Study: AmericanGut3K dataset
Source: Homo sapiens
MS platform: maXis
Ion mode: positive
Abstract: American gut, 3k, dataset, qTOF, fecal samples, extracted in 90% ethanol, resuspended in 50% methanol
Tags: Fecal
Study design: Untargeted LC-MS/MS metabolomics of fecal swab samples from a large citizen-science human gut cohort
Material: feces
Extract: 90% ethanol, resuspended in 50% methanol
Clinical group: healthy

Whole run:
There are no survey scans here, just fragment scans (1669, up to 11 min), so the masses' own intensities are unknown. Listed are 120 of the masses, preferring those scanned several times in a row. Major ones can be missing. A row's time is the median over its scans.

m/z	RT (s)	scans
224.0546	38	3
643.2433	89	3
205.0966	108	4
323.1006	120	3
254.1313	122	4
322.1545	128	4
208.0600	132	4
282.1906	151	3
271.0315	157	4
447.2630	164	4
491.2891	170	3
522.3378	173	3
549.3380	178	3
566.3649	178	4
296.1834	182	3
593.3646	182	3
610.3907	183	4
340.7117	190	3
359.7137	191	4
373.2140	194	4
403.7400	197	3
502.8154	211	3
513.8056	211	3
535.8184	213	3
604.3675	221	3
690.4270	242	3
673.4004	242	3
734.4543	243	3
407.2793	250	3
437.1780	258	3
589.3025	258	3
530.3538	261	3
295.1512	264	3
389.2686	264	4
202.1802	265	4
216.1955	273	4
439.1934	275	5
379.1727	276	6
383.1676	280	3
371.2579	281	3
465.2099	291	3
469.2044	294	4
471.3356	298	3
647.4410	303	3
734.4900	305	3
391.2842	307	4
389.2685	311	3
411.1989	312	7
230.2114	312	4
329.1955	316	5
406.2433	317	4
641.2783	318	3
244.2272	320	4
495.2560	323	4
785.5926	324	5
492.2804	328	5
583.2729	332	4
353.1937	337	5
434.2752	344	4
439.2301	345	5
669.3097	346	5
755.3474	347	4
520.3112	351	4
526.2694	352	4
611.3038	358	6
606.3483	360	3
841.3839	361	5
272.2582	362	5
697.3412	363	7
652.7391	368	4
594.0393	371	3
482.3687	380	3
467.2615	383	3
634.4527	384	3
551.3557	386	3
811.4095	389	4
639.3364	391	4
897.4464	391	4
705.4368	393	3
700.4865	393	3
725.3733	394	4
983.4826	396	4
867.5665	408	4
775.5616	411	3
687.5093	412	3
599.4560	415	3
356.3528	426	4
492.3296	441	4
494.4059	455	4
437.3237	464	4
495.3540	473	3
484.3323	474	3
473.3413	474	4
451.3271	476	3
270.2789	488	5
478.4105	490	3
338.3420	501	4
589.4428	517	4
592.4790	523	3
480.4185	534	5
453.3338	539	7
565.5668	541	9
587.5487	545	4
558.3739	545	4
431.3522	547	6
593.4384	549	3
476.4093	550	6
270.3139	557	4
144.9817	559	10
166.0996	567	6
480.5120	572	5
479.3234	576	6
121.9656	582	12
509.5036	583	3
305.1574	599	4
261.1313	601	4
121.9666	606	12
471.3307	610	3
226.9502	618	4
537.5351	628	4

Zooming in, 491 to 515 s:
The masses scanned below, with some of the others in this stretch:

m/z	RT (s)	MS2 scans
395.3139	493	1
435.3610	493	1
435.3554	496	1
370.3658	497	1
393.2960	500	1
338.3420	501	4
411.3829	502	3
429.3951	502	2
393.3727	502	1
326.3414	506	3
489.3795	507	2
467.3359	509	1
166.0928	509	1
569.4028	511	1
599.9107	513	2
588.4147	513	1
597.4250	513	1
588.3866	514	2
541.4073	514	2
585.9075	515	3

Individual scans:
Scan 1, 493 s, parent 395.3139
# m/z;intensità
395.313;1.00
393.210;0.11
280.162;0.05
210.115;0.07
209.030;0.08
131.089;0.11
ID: Ion formula probably C24H43O4+. A better scan would help confirm this.

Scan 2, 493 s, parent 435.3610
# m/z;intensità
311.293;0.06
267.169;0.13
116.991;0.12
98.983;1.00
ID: Tentatively Tris(2-ethylhexyl)phosphate, CCCCC(CC)COP(=O)(OCC(CC)CCCC)OCC(CC)CCCC (C24H51O4P, [M+H]+). A better scan would help confirm this. Estimated probability 0.51.
Structure candidates for C24H51O4P [M+H]+, most likely first: 0.51 Tris(2-ethylhexyl)phosphate, CCCCC(CC)COP(=O)(OCC(CC)CCCC)OCC(CC)CCCC; 0.04 didodecyl hydrogen phosphate, CCCCCCCCCCCCOP(=O)(O)OCCCCCCCCCCCC; 0.45 not listed
Peak formulas, by exact mass: 98.983: H4O4P+

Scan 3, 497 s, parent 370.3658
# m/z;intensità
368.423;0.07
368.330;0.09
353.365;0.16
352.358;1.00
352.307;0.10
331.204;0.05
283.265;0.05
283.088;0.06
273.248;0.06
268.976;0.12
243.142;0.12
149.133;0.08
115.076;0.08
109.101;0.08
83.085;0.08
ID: Likely formula C23H47NO2 ([M+H]+, ion C23H48NO2+). Estimated probability 0.89.
Peak formulas, by exact mass: 83.085: C6H11+; 109.101: C8H13+; 115.076: C6H11O2+; 352.358: C23H46NO+ loss of H2O

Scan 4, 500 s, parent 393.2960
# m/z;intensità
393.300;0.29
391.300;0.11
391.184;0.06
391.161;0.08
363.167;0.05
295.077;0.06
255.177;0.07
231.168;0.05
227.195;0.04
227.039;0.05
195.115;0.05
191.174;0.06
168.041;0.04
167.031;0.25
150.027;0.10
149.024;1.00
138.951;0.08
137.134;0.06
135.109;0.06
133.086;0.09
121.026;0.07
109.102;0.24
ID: Ion formula C22H42NaO4+; adduct and structure open. A better scan would help confirm this.

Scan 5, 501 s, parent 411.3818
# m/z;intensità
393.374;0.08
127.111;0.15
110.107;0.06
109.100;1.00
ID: Ion formula C26H51O3+; adduct and structure open. A better scan would help confirm this. Estimated probability 0.91.
Structure candidates for C26H50O3 [M+H]+, most likely first: 0.11 4-(oxolan-2-yl)butan-2-yl octadecanoate, CCCCCCCCCCCCCCCCCC(=O)OC(C)CCC1CCCO1; 0.05 6-(oxiran-2-yl)hexyl octadecanoate, CCCCCCCCCCCCCCCCCC(=O)OCCCCCCC1CO1; 0.84 not listed
Peak formulas, by exact mass: 109.100: C8H13+; 127.111: C8H15O+; 393.374: C26H49O2+ loss of H2O

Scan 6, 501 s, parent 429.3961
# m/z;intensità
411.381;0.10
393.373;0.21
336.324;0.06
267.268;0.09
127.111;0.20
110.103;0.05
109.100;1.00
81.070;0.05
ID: Likely formula C26H52O4 ([M+H]+, ion C26H53O4+). Estimated probability 0.97. Class: Fatty Acyls.
Peak formulas, by exact mass: 81.070: C6H9+; 109.100: C8H13+; 127.111: C8H15O+; 267.268: C18H35O+; 393.373: C26H49O2+ loss of 2 H2O; 411.381: C26H51O3+ loss of H2O

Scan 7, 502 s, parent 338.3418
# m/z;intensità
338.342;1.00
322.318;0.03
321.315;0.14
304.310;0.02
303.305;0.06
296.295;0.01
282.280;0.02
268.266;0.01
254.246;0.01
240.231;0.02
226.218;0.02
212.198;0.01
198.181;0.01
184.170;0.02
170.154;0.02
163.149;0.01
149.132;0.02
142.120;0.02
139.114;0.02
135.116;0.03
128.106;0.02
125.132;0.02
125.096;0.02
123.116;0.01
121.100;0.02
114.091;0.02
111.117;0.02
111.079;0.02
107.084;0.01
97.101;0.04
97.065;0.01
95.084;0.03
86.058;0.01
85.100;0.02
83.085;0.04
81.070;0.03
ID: [M+H]+ of FA 22:1 amide, C22H43NO; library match, given at the level the spectrum supports.
Peak formulas, by exact mass: 81.070: C6H9+; 83.085: C6H11+; 85.100: C6H13+; 95.084: C7H11+; 97.065: C6H9O+; 97.101: C7H13+; 107.084: C8H11+; 111.079: C7H11O+; 111.117: C8H15+; 114.091: C6H12NO+; 121.100: C9H13+; 123.116: C9H15+; 125.096: C8H13O+; 125.132: C9H17+; 135.116: C10H15+; 149.132: C11H17+; 163.149: C12H19+; 170.154: C10H20NO+; 184.170: C11H22NO+; 240.231: C15H30NO+ loss of C7H14; 254.246: C16H32NO+ loss of C6H12; 282.280: C18H36NO+ loss of C4H8; 303.305: C22H39+ loss of H2O + NH3; 321.315: C22H41O+ loss of NH3; 338.342: C22H44NO+ precursor

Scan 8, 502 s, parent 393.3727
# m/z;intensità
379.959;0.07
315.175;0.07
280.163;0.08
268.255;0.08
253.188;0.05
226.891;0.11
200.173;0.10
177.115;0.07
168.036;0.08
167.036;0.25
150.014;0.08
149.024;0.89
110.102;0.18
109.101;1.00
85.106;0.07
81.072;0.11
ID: Appears at about the same time as scan 6, and the two masses fit one molecule, C26H52O4, as [M+H]+ there and [M+H-2H2O]+ here. So this ion is probably C26H49O2+.

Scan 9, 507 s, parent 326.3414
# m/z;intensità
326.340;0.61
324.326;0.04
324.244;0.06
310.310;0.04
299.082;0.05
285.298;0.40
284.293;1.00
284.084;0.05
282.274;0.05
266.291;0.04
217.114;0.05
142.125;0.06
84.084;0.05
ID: Ion formula C21H44NO+; adduct and structure open. A better scan would help confirm this. Estimated probability 0.91.
Structure candidates for C21H43NO [M+H]+, most likely first: 0.10 N-propan-2-yloctadecanamide, CCCCCCCCCCCCCCCCCC(=O)NC(C)C; 0.05 16-methyl-N-propan-2-ylheptadecanamide, CC(C)CCCCCCCCCCCCCCC(=O)NC(C)C; 0.85 not listed
Peak formulas, by exact mass: 284.293: C18H38NO+ loss of C3H6; 310.310: C20H40NO+ loss of CH4; 326.340: C21H44NO+ precursor

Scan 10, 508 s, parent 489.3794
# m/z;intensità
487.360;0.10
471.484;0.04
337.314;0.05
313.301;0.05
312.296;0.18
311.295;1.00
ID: Likely formula C27H52O7 ([M+H]+, ion C27H53O7+). Estimated probability 0.93.
Structure candidates for C27H52O7 [M+H]+, most likely first: 0.23 CCCCCCCCCCCCCCCCCC(=O)OCCOCCOCCOCCC(=O)O; 0.04 CCCCCCCCCCCCCCCCCC(=O)OCCOCCOCCOCC(=O)OC; 0.73 not listed
Peak formulas, by exact mass: 311.295: C20H39O2+

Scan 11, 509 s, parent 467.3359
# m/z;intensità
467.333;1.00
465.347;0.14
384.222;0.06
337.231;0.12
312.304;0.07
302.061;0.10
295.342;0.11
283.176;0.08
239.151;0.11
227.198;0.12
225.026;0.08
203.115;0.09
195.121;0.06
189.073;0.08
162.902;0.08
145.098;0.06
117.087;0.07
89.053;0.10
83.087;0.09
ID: Ion formula probably C27H47O6+. A better scan would help confirm this.

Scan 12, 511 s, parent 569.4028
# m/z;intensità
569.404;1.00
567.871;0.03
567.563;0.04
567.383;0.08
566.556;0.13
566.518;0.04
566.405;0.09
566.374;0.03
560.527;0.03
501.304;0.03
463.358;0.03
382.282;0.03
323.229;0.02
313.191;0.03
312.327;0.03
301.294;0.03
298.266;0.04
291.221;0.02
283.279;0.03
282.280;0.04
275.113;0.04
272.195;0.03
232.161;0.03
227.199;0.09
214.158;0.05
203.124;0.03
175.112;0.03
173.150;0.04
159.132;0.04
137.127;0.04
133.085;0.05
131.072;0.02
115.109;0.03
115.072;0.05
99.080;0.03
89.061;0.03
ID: Ion formula probably C30H58NaO8+. A better scan would help confirm this.

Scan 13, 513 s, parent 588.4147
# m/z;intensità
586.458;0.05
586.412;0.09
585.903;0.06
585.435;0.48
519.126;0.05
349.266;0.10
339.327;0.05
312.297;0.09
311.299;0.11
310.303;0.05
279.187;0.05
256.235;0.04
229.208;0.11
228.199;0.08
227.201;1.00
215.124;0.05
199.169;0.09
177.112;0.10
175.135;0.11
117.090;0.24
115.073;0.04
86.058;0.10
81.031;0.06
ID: Ion formula probably C31H58NO9+. A better scan would help confirm this. Estimated probability 0.72.
Peak formulas, by exact mass: 117.090: C6H13O2+; 175.135: C12H17N+•; 199.169: C12H23O2+; 227.201: C14H27O2+; 339.327: C22H43O2+

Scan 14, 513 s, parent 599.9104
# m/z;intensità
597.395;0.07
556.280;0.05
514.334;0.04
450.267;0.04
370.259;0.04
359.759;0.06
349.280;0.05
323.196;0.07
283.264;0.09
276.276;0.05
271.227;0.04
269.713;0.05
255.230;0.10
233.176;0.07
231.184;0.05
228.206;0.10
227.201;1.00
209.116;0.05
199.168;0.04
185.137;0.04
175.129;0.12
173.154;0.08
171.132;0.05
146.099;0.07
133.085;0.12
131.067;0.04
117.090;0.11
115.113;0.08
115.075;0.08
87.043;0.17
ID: Low-mass fragments fit 115.075 C6H11O2+, 87.043 C4H7O2+.

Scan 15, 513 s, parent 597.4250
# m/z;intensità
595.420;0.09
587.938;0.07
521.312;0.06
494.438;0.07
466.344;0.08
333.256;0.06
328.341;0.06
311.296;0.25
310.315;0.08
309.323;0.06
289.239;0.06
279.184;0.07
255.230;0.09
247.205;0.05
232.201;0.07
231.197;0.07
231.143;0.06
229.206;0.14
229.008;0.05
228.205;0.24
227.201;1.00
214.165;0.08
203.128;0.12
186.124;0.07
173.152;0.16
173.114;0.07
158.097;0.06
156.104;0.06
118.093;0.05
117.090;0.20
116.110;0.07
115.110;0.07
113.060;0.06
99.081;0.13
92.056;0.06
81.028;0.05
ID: Ion formula probably C30H61O11+. A better scan would help confirm this. Estimated probability 0.68.
Structure candidates for C30H60O11 [M+H]+, most likely first: 0.24 CCCCCCCCCCCC(=O)OCCOCCOCCOCCOCCOCCOCCOCCOCCO; 0.76 not listed
Peak formulas, by exact mass: 99.081: C6H11O+; 113.060: C6H9O2+; 117.090: C6H13O2+; 203.128: C10H19O4+; 227.201: C14H27O2+; 247.205: C17H27O+; 255.230: C16H31O2+

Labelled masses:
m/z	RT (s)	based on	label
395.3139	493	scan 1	tentatively C24H43O4+
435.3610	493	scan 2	tentatively Tris(2-ethylhexyl)phosphate, C24H51O4P [M+H]+, usually a lab contaminant
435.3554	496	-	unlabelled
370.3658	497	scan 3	probably C23H47NO2 [M+H]+
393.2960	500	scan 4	probably C22H42NaO4+
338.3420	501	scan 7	putatively FA 22:1 amide, C22H43NO [M+H]+, usually a lab contaminant
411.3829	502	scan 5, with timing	probably [M+H-H2O]+ of the molecule that gives 429.3951 (C26H52O4)
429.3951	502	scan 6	probably C26H52O4 [M+H]+
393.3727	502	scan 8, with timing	probably [M+H-2H2O]+ of the molecule that gives 429.3951 (C26H52O4)
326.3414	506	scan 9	probably C21H44NO+
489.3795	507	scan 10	probably C27H52O7 [M+H]+
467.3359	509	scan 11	tentatively C27H47O6+
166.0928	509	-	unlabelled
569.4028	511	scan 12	tentatively C30H58NaO8+
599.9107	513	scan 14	unlabelled
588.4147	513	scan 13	tentatively C31H58NO9+
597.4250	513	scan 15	tentatively C30H61O11+
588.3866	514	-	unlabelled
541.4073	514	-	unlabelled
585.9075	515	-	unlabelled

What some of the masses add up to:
- At 502 s, 3 masses probably come from one molecule, C26H52O4: 429.3951 [M+H]+, 411.3829 [M+H-H2O]+ and 393.3727 [M+H-2H2O]+.